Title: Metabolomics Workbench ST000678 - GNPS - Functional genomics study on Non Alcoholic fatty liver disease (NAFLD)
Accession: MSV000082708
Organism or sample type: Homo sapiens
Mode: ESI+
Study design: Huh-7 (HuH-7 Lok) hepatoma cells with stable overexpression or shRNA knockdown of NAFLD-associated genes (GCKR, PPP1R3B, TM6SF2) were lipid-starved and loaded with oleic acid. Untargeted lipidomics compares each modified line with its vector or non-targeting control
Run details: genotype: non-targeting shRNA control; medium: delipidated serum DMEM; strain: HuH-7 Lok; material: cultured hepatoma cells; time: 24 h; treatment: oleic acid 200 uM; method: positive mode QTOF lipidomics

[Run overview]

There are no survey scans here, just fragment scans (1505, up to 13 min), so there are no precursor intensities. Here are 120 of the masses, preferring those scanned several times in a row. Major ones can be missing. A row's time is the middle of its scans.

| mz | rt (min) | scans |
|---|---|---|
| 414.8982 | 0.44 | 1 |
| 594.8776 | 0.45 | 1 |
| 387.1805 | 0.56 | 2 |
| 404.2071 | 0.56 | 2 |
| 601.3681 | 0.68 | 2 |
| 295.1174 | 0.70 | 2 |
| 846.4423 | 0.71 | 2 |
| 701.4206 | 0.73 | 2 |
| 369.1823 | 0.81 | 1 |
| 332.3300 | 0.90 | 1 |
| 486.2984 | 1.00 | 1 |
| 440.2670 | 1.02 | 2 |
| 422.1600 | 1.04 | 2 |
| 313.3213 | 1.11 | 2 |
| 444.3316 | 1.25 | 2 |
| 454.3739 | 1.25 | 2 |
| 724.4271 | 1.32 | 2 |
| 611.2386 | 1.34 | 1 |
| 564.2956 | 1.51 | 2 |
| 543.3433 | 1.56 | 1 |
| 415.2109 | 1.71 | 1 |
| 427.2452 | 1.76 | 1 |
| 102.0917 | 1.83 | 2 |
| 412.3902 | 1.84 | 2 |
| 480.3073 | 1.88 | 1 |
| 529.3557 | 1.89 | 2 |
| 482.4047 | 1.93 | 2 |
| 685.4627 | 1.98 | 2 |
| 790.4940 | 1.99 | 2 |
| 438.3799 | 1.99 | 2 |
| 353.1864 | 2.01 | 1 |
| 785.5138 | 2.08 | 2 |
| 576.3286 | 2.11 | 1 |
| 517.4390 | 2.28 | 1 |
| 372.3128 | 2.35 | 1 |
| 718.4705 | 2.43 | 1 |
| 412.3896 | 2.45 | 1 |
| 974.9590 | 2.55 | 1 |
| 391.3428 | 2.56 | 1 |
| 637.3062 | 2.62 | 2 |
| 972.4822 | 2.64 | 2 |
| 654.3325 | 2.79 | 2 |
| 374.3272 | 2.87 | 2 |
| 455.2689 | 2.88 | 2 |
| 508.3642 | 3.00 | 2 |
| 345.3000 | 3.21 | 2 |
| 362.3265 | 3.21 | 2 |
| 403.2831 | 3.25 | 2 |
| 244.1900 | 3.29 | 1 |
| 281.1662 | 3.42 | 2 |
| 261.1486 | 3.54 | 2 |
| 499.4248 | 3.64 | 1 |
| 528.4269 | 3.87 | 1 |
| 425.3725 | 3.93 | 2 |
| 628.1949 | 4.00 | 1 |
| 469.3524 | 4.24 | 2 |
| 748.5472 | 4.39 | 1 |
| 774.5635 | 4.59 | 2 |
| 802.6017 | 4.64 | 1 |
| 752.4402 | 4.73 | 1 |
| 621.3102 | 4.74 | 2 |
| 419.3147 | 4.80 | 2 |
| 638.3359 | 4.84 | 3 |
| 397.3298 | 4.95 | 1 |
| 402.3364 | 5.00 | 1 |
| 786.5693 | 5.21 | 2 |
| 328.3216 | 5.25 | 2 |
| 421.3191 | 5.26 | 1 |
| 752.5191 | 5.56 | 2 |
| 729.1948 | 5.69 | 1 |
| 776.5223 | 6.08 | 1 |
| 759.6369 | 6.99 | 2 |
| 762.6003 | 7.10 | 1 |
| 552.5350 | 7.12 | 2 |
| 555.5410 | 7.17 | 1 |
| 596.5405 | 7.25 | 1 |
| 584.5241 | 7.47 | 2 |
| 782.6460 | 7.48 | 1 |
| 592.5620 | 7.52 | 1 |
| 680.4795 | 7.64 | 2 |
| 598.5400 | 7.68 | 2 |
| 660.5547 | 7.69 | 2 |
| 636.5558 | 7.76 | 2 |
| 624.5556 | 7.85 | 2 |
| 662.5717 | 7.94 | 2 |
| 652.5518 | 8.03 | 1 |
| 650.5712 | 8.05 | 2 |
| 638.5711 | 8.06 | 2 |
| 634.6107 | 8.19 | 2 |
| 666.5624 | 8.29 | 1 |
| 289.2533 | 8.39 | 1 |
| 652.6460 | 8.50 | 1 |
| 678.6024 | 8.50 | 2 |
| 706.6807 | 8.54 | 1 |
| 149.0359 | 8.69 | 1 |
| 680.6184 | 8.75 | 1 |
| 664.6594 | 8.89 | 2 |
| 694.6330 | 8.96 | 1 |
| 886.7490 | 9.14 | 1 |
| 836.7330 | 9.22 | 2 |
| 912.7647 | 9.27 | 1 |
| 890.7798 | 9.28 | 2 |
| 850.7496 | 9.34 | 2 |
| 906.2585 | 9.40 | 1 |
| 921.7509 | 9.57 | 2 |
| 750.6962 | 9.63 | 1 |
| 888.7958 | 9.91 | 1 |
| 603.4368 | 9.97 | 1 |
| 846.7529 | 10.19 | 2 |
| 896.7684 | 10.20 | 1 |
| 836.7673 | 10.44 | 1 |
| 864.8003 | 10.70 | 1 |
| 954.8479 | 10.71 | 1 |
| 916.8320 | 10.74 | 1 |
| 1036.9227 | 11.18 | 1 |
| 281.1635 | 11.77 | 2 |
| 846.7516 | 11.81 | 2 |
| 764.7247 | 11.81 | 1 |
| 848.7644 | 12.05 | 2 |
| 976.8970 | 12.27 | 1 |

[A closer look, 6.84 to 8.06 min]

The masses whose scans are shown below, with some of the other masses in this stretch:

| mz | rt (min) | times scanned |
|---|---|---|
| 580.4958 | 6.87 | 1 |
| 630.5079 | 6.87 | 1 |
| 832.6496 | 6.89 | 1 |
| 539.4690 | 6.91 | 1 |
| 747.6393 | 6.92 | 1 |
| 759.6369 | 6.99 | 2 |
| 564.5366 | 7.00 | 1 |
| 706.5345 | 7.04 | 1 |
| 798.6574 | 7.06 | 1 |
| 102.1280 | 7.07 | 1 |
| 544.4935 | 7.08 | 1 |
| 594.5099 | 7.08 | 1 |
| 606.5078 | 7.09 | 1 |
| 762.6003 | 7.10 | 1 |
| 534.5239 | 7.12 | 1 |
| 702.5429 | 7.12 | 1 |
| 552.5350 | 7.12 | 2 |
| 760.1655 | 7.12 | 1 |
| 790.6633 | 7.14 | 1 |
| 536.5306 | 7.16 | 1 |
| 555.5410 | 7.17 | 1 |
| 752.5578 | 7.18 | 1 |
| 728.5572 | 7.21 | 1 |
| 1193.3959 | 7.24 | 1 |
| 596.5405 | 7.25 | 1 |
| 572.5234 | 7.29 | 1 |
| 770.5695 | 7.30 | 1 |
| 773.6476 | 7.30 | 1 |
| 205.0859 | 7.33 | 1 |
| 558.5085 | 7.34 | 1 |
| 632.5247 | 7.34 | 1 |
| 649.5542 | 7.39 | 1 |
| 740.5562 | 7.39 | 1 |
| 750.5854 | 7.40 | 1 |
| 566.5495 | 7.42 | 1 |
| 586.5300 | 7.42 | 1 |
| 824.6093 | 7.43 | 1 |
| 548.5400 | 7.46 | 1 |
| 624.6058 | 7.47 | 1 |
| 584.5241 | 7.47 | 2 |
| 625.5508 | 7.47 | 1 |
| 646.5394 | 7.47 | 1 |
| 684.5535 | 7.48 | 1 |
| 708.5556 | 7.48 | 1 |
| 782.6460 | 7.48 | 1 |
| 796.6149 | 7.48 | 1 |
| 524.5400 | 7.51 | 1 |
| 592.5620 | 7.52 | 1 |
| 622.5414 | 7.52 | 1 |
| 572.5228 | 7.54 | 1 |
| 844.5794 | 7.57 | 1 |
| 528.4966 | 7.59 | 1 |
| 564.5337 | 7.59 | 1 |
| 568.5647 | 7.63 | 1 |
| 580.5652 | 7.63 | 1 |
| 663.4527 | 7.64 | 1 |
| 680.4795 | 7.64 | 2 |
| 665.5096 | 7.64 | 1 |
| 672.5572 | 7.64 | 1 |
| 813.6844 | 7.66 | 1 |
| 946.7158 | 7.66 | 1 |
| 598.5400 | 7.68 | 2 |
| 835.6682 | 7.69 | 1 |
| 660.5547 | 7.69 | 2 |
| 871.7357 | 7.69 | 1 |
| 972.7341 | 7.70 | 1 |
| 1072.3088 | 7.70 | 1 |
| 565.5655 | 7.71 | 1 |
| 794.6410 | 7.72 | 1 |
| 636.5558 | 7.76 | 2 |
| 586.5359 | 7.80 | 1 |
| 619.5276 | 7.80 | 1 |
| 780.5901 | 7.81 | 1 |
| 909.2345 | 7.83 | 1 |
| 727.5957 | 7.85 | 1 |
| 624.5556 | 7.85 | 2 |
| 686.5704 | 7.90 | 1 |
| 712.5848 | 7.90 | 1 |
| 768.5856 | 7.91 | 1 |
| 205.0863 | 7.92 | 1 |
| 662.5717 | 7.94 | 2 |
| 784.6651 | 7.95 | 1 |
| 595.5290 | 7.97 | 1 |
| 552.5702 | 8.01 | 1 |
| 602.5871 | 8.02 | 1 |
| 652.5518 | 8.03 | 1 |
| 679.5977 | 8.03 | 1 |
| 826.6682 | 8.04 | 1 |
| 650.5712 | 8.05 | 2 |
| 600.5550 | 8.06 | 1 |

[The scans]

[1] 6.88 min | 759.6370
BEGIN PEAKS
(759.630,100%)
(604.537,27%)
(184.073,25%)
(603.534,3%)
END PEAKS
Lipid: SM 38:1;O2 (C43H87N2O6P, [M+H]+). Sum composition; the individual chains are not resolved.
Peak formulas, by exact mass:
184.073 C5H15NO4P+
759.630 C43H88N2O6P+ precursor

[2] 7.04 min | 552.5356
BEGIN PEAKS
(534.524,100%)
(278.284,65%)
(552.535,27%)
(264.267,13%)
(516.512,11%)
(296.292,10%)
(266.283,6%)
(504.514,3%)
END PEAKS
Ion C35H70NO3+, likely [M+H]+ of C35H69NO3; structure open. Confidence 0.98.
Peak formulas, by exact mass:
264.267 C18H34N+
266.283 C18H36N+
278.284 C19H36N+
516.512 C35H66NO+ (2 H2O lost)
534.524 C35H68NO2+ (H2O lost)
552.535 C35H70NO3+ precursor

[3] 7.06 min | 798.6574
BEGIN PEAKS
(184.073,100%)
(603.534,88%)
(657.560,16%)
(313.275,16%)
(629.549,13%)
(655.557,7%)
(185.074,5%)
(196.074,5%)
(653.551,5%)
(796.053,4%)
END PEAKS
Tentatively the lipid SM 41:3;O2 (C46H89N2O6P, [M+H]+). What was isolated is the M+1 isotope of that ion. Confidence 0.52.

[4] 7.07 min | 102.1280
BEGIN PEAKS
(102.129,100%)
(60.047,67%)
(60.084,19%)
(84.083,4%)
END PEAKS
Ion formula probably C6H16N+.

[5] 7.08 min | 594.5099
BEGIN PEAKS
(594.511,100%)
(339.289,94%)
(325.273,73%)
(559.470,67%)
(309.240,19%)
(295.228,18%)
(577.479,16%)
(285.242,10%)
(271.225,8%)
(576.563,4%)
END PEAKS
Fragments are those of a diacylglycerol. Mass fits DG 33:3, C36H64O5, as [M+NH4]+.
Peak formulas, by exact mass:
285.242 C17H33O3+
295.228 C18H31O3+
325.273 C20H37O3+
339.289 C21H39O3+
559.470 C36H63O4+ (H2O + NH3 lost)
577.479 C36H65O5+ (NH3 lost)
594.511 C36H68NO5+ precursor

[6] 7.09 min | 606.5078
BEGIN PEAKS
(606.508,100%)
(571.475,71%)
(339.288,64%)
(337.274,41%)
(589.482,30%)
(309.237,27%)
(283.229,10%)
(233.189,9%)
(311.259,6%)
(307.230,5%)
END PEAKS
Ion formula probably C37H68NO5+.
Peak formulas, by exact mass:
233.189 C16H25O+
283.229 C20H29N+•
311.259 C19H35O3+
337.274 C21H37O3+
339.288 C21H39O3+
571.475 C37H63O4+ (H2O + NH3 lost)
589.482 C37H65O5+ (NH3 lost)
606.508 C37H68NO5+ precursor

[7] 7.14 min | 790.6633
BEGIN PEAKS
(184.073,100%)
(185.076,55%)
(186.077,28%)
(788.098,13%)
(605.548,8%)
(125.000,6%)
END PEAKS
Level 3: PC O-37:0 | C45H92NO7P | [M+H]+.
Peak formulas, by exact mass:
125.000 C2H6O4P+
184.073 C5H15NO4P+

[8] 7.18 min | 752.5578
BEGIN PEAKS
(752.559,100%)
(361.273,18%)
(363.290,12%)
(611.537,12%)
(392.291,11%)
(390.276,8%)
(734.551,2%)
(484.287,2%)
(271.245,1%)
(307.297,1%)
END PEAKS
[M+H]+ of PE O-38:5, C43H78NO7P. Confidence 0.95.
Peak formulas, by exact mass:
361.273 C23H37O3+
363.290 C23H39O3+
390.276 C20H41NO4P+
392.291 C20H43NO4P+
611.537 C41H71O3+
734.551 C43H77NO6P+ (H2O lost)
752.559 C43H79NO7P+ precursor

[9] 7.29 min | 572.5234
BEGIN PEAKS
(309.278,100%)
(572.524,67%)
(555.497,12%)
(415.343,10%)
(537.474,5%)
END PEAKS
Ion C34H70NO5+, likely [M+NH4]+ of C34H66O5; structure open. Confidence 0.99.
Peak formulas, by exact mass:
309.278 C20H37O2+
415.343 C24H47O5+
555.497 C34H67O5+ (NH3 lost)
572.524 C34H70NO5+ precursor
Ranked candidates for C34H66O5 [M+NH4]+:
CCCCCCCCC=CCCCCCCCC(=O)OCCOCCOCCOCCCCCCCCCC (in silico): 0.20
none of these: 0.80

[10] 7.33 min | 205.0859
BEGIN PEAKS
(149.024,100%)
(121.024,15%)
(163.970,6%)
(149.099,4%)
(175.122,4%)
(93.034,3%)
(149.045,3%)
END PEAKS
[M+H-H2O]+ of C12H14O4; probably Monobutyl phthalate, CCCCOC(=O)c1ccccc1C(=O)O or a near isomer. Confidence 0.82.
Peak formulas, by exact mass:
149.024 C8H5O3+ (C4H8 lost)
Ranked candidates for C12H14O4 [M+H-H2O]+:
Monobutyl phthalate, CCCCOC(=O)c1ccccc1C(=O)O: 0.39
none of these: 0.61

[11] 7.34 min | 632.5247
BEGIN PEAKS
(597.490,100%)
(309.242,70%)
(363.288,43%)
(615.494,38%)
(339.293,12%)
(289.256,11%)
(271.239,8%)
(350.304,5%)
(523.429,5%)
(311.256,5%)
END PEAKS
Level 3: DG 16:2_20:3 | C39H66O5 | [M+NH4]+.
Peak formulas, by exact mass:
309.242 C19H33O3+
311.256 C19H35O3+
339.293 C24H37N+•
350.304 C22H40NO2+
363.288 C23H39O3+
597.490 C39H65O4+ (H2O + NH3 lost)

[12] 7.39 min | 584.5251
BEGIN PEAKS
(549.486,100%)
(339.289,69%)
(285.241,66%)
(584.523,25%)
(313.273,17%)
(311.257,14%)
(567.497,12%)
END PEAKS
[M+NH4]+ of DG 14:0_18:1, C35H66O5 (rule-based lipid annotation).
Peak formulas, by exact mass:
285.241 C17H33O3+
311.257 C19H35O3+
313.273 C19H37O3+
339.289 C21H39O3+
549.486 C35H65O4+ (H2O + NH3 lost)
567.497 C35H67O5+ (NH3 lost)
584.523 C35H70NO5+ precursor

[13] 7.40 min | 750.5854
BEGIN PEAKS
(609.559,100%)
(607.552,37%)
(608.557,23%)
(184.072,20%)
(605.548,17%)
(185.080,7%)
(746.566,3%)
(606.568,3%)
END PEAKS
Formula candidates: C44H80NO8+, score 0.36.

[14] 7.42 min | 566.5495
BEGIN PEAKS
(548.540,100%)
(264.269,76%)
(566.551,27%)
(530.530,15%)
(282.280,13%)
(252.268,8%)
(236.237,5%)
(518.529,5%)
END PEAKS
Cer 18:1;O2/18:0, C36H71NO3, [M+H]+; ceramide by its class-specific fragments.
Peak formulas, by exact mass:
236.237 C16H30N+
252.268 C17H34N+
264.269 C18H34N+
282.280 C18H36NO+
518.529 C35H68NO+ (CH4O2 lost)
530.530 C36H68NO+ (2 H2O lost)
548.540 C36H70NO2+ (H2O lost)
566.551 C36H72NO3+ precursor

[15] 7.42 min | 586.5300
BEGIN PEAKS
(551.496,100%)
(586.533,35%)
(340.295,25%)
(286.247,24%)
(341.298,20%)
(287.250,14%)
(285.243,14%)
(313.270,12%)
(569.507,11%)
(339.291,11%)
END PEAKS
Ion formula probably C35H70NO5+. What was isolated is the M+2 isotope of that ion.

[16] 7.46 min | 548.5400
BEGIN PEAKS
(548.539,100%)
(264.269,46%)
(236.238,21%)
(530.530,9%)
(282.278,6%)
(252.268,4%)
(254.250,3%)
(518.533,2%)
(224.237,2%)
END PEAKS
Comes out with scan 14, and the two masses fit one molecule, C36H71NO3, as [M+H]+ there and [M+H-H2O]+ here. So this ion is probably C36H70NO2+.
Peak formulas, by exact mass:
224.237 C15H30N+
236.238 C16H30N+
252.268 C17H34N+
264.269 C18H34N+
282.278 C18H36NO+
518.533 C35H68NO+ (CH2O lost)
530.530 C36H68NO+ (H2O lost)
548.539 C36H70NO2+ precursor

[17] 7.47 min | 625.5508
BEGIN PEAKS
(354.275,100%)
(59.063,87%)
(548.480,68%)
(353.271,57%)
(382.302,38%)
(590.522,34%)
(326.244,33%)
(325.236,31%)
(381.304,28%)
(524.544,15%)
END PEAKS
The ion is C37H73N2O5+. This ion alone may not settle the call. Confidence 0.98.
Peak formulas, by exact mass:
325.236 C19H33O4+
353.271 C21H37O4+
548.480 C35H64O4+•

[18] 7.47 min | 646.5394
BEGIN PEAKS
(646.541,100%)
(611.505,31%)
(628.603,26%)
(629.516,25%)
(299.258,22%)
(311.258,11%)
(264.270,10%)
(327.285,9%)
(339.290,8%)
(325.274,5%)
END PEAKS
The ion is C40H72NO5+. Confidence 0.98.
Peak formulas, by exact mass:
264.270 C18H34N+
299.258 C18H35O3+
311.258 C19H35O3+
325.274 C20H37O3+
339.290 C21H39O3+
611.505 C40H67O4+ (H2O + NH3 lost)
629.516 C40H69O5+ (NH3 lost)
646.541 C40H72NO5+ precursor

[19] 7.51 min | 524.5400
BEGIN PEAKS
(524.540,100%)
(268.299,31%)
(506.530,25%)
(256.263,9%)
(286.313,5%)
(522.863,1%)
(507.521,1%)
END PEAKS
Ion C34H70NO2+, likely [M+H]+ of C34H69NO2; structure open. Confidence 0.99.
Peak formulas, by exact mass:
256.263 C16H34NO+
268.299 C18H38N+
506.530 C34H68NO+ (H2O lost)
524.540 C34H70NO2+ precursor

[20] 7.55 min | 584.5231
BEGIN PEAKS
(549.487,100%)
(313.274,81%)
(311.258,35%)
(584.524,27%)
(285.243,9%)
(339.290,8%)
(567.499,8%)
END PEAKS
diacylglycerol; DG 16:0_16:1; C35H66O5; [M+NH4]+.
Peak formulas, by exact mass:
285.243 C17H33O3+
311.258 C19H35O3+
313.274 C19H37O3+
339.290 C21H39O3+
549.487 C35H65O4+ (H2O + NH3 lost)
567.499 C35H67O5+ (NH3 lost)
584.524 C35H70NO5+ precursor

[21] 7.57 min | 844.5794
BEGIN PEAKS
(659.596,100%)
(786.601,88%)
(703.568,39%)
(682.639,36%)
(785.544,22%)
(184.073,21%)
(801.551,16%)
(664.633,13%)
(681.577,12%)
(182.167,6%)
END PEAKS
The ion is C47H84NNaO8P+. This ion alone may not settle the call. Confidence 0.91.
Peak formulas, by exact mass:
664.633 C44H83NNaO+

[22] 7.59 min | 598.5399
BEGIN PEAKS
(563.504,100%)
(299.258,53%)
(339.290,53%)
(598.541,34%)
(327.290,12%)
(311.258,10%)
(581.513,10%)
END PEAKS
diacylglycerol; DG 15:0_18:1; C36H68O5; [M+NH4]+.
Peak formulas, by exact mass:
299.258 C18H35O3+
311.258 C19H35O3+
327.290 C20H39O3+
339.290 C21H39O3+
563.504 C36H67O4+ (H2O + NH3 lost)
581.513 C36H69O5+ (NH3 lost)
598.541 C36H72NO5+ precursor

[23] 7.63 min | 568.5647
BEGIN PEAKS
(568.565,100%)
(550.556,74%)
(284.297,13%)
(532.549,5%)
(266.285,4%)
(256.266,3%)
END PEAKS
C36H73NO3, seen as [M+H]+: Cer 36:0;O2. Sum composition; the individual chains are not resolved.
Peak formulas, by exact mass:
266.285 C18H36N+
284.297 C18H38NO+
550.556 C36H72NO2+ (H2O lost)
568.565 C36H74NO3+ precursor

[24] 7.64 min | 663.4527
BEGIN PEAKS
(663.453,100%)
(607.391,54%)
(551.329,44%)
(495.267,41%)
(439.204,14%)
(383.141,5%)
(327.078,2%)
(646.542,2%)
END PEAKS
Tris(2,4-di-tert-butylphenyl)phosphate, C42H63O4P, [M+H]+, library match (level 2). SMILES c1c(C(C)(C)C)ccc(OP(=O)(Oc2ccc(C(C)(C)C)cc2C(C)(C)C)Oc2ccc(C(C)(C)C)cc2C(C)(C)C)c1C(C)(C)C.
Peak formulas, by exact mass:
383.141 C22H24O4P+
439.204 C26H32O4P+
495.267 C30H40O4P+
551.329 C34H48O4P+
607.391 C38H56O4P+ (C4H8 lost)
663.453 C42H64O4P+ precursor

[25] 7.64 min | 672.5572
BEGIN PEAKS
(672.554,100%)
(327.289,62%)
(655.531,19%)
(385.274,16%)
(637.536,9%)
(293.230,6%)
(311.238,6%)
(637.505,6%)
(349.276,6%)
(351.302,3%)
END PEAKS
Ion formula probably C42H74NO5+.
Peak formulas, by exact mass:
293.230 C15H33O5+
311.238 C22H31O+
327.289 C20H39O3+
385.274 C25H37O3+
655.531 C42H71O5+ (NH3 lost)
672.554 C42H74NO5+ precursor

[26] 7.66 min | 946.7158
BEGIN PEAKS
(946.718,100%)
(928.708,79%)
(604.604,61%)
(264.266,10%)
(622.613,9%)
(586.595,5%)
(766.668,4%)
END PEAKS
Ion C52H100NO13+, likely [M+H]+ of C52H99NO13; structure open. Confidence 1.00.
Peak formulas, by exact mass:
586.595 C40H76NO+
604.604 C40H78NO2+
622.613 C40H80NO3+
766.668 C50H88NO4+
928.708 C52H98NO12+ (H2O lost)
946.718 C52H100NO13+ precursor

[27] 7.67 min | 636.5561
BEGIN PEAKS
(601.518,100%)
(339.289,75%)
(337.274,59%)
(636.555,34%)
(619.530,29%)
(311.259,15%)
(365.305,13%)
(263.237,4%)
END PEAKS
Lipid: DG 18:1_18:2 (C39H70O5, [M+NH4]+).
Peak formulas, by exact mass:
263.237 C18H31O+
311.259 C19H35O3+
337.274 C21H37O3+
339.289 C21H39O3+
365.305 C23H41O3+
601.518 C39H69O4+ (H2O + NH3 lost)
619.530 C39H71O5+ (NH3 lost)
636.555 C39H74NO5+ precursor

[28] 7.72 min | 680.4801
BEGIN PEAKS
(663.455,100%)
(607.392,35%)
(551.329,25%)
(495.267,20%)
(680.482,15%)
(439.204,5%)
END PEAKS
Elutes with scan 24, and the two masses fit one molecule, C42H63O4P, as [M+H]+ there and [M+NH4]+ here. [M+NH4]+ of C42H63O4P; best candidate, uncertain: Tris(2,4-di-tert-butylphenyl)phosphate, CC(C)(C)c1ccc(OP(=O)(Oc2ccc(C(C)(C)C)cc2C(C)(C)C)Oc2ccc(C(C)(C)C)cc2C(C)(C)C)c(C(C)(C)C)c1. Confidence 0.59. Class: Organic phosphoric acids and derivatives.
Peak formulas, by exact mass:
439.204 C26H32O4P+
495.267 C30H40O4P+
551.329 C34H48O4P+
607.392 C38H56O4P+ (C4H11N lost)
663.455 C42H64O4P+ (NH3 lost)
680.482 C42H67NO4P+ precursor
Ranked candidates for C42H63O4P [M+NH4]+:
Tris(2,4-di-tert-butylphenyl)phosphate, CC(C)(C)c1ccc(OP(=O)(Oc2ccc(C(C)(C)C)cc2C(C)(C)C)Oc2ccc(C(C)(C)C)cc2C(C)(C)C)c(C(C)(C)C)c1: 0.59
tris(3,5-ditert-butylphenyl) phosphate, CC(C)(C)c1cc(OP(=O)(Oc2cc(C(C)(C)C)cc(C(C)(C)C)c2)Oc2cc(C(C)(C)C)cc(C(C)(C)C)c2)cc(C(C)(C)C)c1: 0.04
none of these: 0.37

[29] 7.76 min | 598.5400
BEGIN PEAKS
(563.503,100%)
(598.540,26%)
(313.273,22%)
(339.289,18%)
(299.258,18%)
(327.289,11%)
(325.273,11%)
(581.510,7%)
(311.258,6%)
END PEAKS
Ion C36H72NO5+, likely [M+NH4]+ of C36H68O5; structure open. Confidence 1.00.
Peak formulas, by exact mass:
299.258 C18H35O3+
311.258 C19H35O3+
313.273 C19H37O3+
325.273 C20H37O3+
327.289 C20H39O3+
339.289 C21H39O3+
563.503 C36H67O4+ (H2O + NH3 lost)
598.540 C36H72NO5+ precursor

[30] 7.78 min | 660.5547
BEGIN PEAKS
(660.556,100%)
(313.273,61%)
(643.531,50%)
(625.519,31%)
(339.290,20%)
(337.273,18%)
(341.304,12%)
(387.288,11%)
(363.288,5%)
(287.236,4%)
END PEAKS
Fragments are those of a diacylglycerol. Mass fits DG 38:5, C41H70O5, as [M+NH4]+.
Peak formulas, by exact mass:
287.236 C20H31O+
313.273 C19H37O3+
337.273 C21H37O3+
339.290 C21H39O3+
341.304 C21H41O3+
363.288 C23H39O3+
387.288 C25H39O3+
625.519 C41H69O4+ (H2O + NH3 lost)
643.531 C41H71O5+ (NH3 lost)
660.556 C41H74NO5+ precursor

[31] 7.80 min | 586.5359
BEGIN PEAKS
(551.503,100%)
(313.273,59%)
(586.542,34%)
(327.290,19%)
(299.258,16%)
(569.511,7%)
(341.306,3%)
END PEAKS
Ion C35H72NO5+, likely [M+NH4]+ of C35H68O5; structure open. Confidence 0.97.
Peak formulas, by exact mass:
299.258 C18H35O3+
313.273 C19H37O3+
327.290 C20H39O3+
551.503 C35H67O4+ (H2O + NH3 lost)
569.511 C35H69O5+ (NH3 lost)
586.542 C35H72NO5+ precursor

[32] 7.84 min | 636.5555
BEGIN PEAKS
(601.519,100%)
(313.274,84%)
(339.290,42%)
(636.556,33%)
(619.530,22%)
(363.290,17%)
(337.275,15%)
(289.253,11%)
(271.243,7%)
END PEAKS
Level 3: DG 36:3 | C39H70O5 | [M+NH4]+. Only the total of carbons and double bonds is known.
Peak formulas, by exact mass:
271.243 C20H31+
289.253 C20H33O+
313.274 C19H37O3+
337.275 C21H37O3+
339.290 C21H39O3+
363.290 C23H39O3+
601.519 C39H69O4+ (H2O + NH3 lost)
619.530 C39H71O5+ (NH3 lost)
636.556 C39H74NO5+ precursor

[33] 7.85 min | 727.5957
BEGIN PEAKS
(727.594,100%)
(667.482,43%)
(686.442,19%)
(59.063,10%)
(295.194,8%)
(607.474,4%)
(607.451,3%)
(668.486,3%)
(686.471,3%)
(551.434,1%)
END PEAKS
Ion formula probably C45H79N2O5+. This ion alone may not settle the call.

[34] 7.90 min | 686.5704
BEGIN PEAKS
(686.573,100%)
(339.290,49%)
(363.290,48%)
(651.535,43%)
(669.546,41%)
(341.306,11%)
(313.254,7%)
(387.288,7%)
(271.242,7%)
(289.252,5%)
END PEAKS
[M+NH4]+ of DG 40:6, C43H72O5 (rule-based lipid annotation).
Peak formulas, by exact mass:
271.242 C20H31+
289.252 C20H33O+
313.254 C22H33O+
339.290 C21H39O3+
341.306 C21H41O3+
363.290 C23H39O3+
387.288 C25H39O3+
651.535 C43H71O4+ (H2O + NH3 lost)
669.546 C43H73O5+ (NH3 lost)
686.573 C43H76NO5+ precursor

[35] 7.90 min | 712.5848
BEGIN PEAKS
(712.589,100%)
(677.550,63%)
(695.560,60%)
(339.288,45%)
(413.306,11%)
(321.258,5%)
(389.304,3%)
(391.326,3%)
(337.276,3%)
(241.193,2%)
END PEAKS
DG 18:1_24:6, C45H74O5, [M+NH4]+; diacylglycerol by its class-specific fragments. Chain lengths come from the fragments; sn-positions and double-bond positions are open.
Peak formulas, by exact mass:
321.258 C24H33+
337.276 C21H37O3+
339.288 C21H39O3+
389.304 C25H41O3+
413.306 C27H41O3+
677.550 C45H73O4+ (H2O + NH3 lost)
695.560 C45H75O5+ (NH3 lost)
712.589 C45H78NO5+ precursor

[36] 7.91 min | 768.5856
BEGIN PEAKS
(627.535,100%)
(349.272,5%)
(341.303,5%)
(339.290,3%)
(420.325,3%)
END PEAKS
Ion formula probably C44H83NO7P+. A better scan would help confirm this. Confidence 0.71.
Peak formulas, by exact mass:
341.303 C21H41O3+
349.272 C22H37O3+
627.535 C41H71O4+

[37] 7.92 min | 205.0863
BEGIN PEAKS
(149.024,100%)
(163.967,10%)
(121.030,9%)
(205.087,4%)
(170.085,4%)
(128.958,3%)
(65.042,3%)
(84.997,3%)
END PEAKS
[M+H-H2O]+ of C12H14O4; probably Monobutyl phthalate, CCCCOC(=O)c1ccccc1C(=O)O or a near isomer. Confidence 0.82. Class: Benzene and substituted derivatives.
Peak formulas, by exact mass:
149.024 C8H5O3+ (C4H8 lost)
205.087 C12H13O3+ precursor
Ranked candidates for C12H14O4 [M+H-H2O]+:
Monobutyl phthalate, CCCCOC(=O)c1ccccc1C(=O)O: 0.39
none of these: 0.61

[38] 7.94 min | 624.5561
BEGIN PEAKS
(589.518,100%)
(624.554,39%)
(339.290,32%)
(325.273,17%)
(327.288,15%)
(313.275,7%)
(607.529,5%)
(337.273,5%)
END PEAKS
Level 3: DG 35:2 | C38H70O5 | [M+NH4]+.
Peak formulas, by exact mass:
313.275 C19H37O3+
325.273 C20H37O3+
327.288 C20H39O3+
337.273 C21H37O3+
339.290 C21H39O3+
589.518 C38H69O4+ (H2O + NH3 lost)
607.529 C38H71O5+ (NH3 lost)
624.554 C38H74NO5+ precursor

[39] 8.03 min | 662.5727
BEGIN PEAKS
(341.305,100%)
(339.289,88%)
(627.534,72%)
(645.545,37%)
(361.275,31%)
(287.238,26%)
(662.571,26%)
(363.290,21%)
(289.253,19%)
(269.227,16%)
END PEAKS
Level 3: DG 38:4 | C41H72O5 | [M+NH4]+.
Peak formulas, by exact mass:
269.227 C20H29+
287.238 C20H31O+
289.253 C20H33O+
339.289 C21H39O3+
341.305 C21H41O3+
361.275 C23H37O3+
363.290 C23H39O3+
627.534 C41H71O4+ (H2O + NH3 lost)
645.545 C41H73O5+ (NH3 lost)
662.571 C41H76NO5+ precursor

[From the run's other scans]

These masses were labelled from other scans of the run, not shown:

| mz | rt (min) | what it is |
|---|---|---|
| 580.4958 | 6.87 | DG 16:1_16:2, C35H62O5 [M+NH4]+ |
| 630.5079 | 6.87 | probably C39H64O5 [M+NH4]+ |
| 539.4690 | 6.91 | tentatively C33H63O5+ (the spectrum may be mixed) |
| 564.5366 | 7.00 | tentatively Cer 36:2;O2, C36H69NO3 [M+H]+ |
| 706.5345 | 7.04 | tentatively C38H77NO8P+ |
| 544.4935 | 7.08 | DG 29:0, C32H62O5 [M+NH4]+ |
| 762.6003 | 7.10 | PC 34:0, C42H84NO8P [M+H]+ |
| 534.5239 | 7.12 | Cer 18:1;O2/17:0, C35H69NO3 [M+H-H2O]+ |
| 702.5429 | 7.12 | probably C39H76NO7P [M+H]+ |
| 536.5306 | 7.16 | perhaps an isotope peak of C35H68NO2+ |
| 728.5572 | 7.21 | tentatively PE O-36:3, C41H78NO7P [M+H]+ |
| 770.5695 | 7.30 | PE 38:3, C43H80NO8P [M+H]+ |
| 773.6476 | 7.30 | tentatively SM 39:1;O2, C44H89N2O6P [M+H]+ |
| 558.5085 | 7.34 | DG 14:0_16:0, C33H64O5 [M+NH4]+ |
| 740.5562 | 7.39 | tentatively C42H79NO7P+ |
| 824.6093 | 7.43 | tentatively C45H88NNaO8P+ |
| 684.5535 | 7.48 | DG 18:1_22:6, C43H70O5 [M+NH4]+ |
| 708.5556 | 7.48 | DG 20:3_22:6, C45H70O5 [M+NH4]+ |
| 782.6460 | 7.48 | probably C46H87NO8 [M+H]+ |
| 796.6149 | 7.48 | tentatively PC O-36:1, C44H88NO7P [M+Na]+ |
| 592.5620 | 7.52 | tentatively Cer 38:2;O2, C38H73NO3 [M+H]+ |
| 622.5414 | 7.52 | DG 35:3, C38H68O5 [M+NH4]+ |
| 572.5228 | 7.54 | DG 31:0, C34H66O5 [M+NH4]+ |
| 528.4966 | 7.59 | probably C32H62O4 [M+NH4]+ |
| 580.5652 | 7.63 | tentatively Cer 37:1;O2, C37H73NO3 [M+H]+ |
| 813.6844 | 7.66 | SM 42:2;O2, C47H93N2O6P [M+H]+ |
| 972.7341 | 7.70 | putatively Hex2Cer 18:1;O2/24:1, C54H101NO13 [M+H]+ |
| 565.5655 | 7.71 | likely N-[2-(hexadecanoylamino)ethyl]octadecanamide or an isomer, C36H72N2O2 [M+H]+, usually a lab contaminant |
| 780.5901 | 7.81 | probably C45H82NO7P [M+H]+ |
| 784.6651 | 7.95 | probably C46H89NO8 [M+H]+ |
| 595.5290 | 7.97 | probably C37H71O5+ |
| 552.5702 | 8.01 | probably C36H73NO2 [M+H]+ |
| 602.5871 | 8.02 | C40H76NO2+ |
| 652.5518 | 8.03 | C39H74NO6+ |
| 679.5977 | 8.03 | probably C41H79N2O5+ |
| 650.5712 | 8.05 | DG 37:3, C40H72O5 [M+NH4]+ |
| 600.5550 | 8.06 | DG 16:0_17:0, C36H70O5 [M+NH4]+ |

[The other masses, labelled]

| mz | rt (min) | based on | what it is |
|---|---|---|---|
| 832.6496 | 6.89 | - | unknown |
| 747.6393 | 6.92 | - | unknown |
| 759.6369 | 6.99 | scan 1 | SM 38:1;O2, C43H87N2O6P [M+H]+ |
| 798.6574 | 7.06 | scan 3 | perhaps an isotope peak of C46H90N2O6P+ |
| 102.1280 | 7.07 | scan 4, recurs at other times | tentatively C6H16N+ (perhaps background, or a peak's tail) |
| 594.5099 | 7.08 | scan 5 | DG 33:3, C36H64O5 [M+NH4]+ |
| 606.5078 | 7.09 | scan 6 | tentatively C37H68NO5+ |
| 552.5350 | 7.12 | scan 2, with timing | probably [M+H]+ of the molecule that gives 534.5239 (Cer 18:1;O2/17:0) |
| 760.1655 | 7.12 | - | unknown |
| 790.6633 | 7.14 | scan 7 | PC O-37:0, C45H92NO7P [M+H]+ |
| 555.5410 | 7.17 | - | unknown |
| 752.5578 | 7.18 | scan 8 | PE O-38:5, C43H78NO7P [M+H]+ |
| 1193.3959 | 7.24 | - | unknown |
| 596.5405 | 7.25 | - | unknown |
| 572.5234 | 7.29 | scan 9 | probably C34H66O5 [M+NH4]+ |
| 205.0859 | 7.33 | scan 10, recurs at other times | likely Monobutyl phthalate or an isomer, C12H14O4 [M+H-H2O]+, usually a lab contaminant (perhaps background, or a peak's tail) |
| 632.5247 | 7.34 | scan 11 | DG 16:2_20:3, C39H66O5 [M+NH4]+ |
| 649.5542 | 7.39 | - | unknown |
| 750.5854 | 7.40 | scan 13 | unknown |
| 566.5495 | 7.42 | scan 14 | Cer 18:1;O2/18:0, C36H71NO3 [M+H]+ |
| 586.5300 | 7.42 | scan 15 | perhaps an isotope peak of C35H70NO5+ |
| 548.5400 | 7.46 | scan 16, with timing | probably [M+H-H2O]+ of the molecule that gives 566.5495 (Cer 18:1;O2/18:0) |
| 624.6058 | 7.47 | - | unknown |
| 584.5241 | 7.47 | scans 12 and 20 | DG 14:0_18:1, C35H66O5 [M+NH4]+ |
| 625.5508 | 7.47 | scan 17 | probably C37H73N2O5+ |
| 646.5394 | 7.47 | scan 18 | C40H72NO5+ |
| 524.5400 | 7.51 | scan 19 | probably C34H69NO2 [M+H]+ |
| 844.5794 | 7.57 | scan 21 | probably C47H84NNaO8P+ |
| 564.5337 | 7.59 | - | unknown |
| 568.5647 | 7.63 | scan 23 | putatively Cer 36:0;O2, C36H73NO3 [M+H]+ |
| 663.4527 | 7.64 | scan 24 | putatively Tris(2,4-di-tert-butylphenyl)phosphate, C42H63O4P [M+H]+, usually a lab contaminant |
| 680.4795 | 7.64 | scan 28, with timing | probably [M+NH4]+ of the molecule that gives 663.4527 (putatively Tris(2,4-di-tert-butylphenyl)phosphate), usually a lab contaminant |
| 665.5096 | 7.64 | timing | probably [M+Na]+ of the molecule that gives 660.5547 (DG 38:5) |
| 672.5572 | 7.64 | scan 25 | tentatively C42H74NO5+ |
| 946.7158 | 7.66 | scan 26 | probably C52H99NO13 [M+H]+ |
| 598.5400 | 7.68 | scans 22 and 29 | DG 15:0_18:1, C36H68O5 [M+NH4]+ |
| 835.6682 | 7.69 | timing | probably [M+Na]+ of the molecule that gives 813.6844 (SM 42:2;O2) |
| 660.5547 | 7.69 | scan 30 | DG 38:5, C41H70O5 [M+NH4]+ |
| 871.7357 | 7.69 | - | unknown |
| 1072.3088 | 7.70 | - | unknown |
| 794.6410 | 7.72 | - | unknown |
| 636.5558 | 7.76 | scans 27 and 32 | DG 18:1_18:2, C39H70O5 [M+NH4]+ |
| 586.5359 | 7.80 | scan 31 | probably C35H68O5 [M+NH4]+ |
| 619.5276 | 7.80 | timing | probably [M+H]+ of the molecule that gives 636.5558 (DG 18:1_18:2) |
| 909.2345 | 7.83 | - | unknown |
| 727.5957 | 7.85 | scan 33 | tentatively C45H79N2O5+ |
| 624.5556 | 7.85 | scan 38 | DG 35:2, C38H70O5 [M+NH4]+ |
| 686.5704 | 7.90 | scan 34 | DG 40:6, C43H72O5 [M+NH4]+ |
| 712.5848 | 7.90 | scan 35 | DG 18:1_24:6, C45H74O5 [M+NH4]+ |
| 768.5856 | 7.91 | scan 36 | tentatively C44H83NO7P+ |
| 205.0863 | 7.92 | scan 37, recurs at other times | likely Monobutyl phthalate or an isomer, C12H14O4 [M+H-H2O]+, usually a lab contaminant (perhaps background, or a peak's tail) |
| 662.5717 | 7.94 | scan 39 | DG 38:4, C41H72O5 [M+NH4]+ |
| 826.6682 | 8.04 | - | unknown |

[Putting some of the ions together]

- At 7.12 min, 2 masses probably come from one molecule, Cer 18:1;O2/17:0 (C35H69NO3): 534.5239 [M+H-H2O]+ and 552.5350 [M+H]+.
- At 7.42 min, 2 masses probably come from one molecule, Cer 18:1;O2/18:0 (C36H71NO3): 566.5495 [M+H]+ and 548.5400 [M+H-H2O]+.
- At 7.64 min, 2 masses probably come from one molecule, putatively Tris(2,4-di-tert-butylphenyl)phosphate (C42H63O4P), usually a lab contaminant: 663.4527 [M+H]+ and 680.4795 [M+NH4]+.
- At 7.66 min, 2 masses probably come from one molecule, SM 42:2;O2 (C47H93N2O6P): 813.6844 [M+H]+ and 835.6682 [M+Na]+.
- At 7.69 min, 2 masses probably come from one molecule, DG 38:5 (C41H70O5): 660.5547 [M+NH4]+ and 665.5096 [M+Na]+.
- At 7.76 min, 2 masses probably come from one molecule, DG 18:1_18:2 (C39H70O5): 636.5558 [M+NH4]+ and 619.5276 [M+H]+.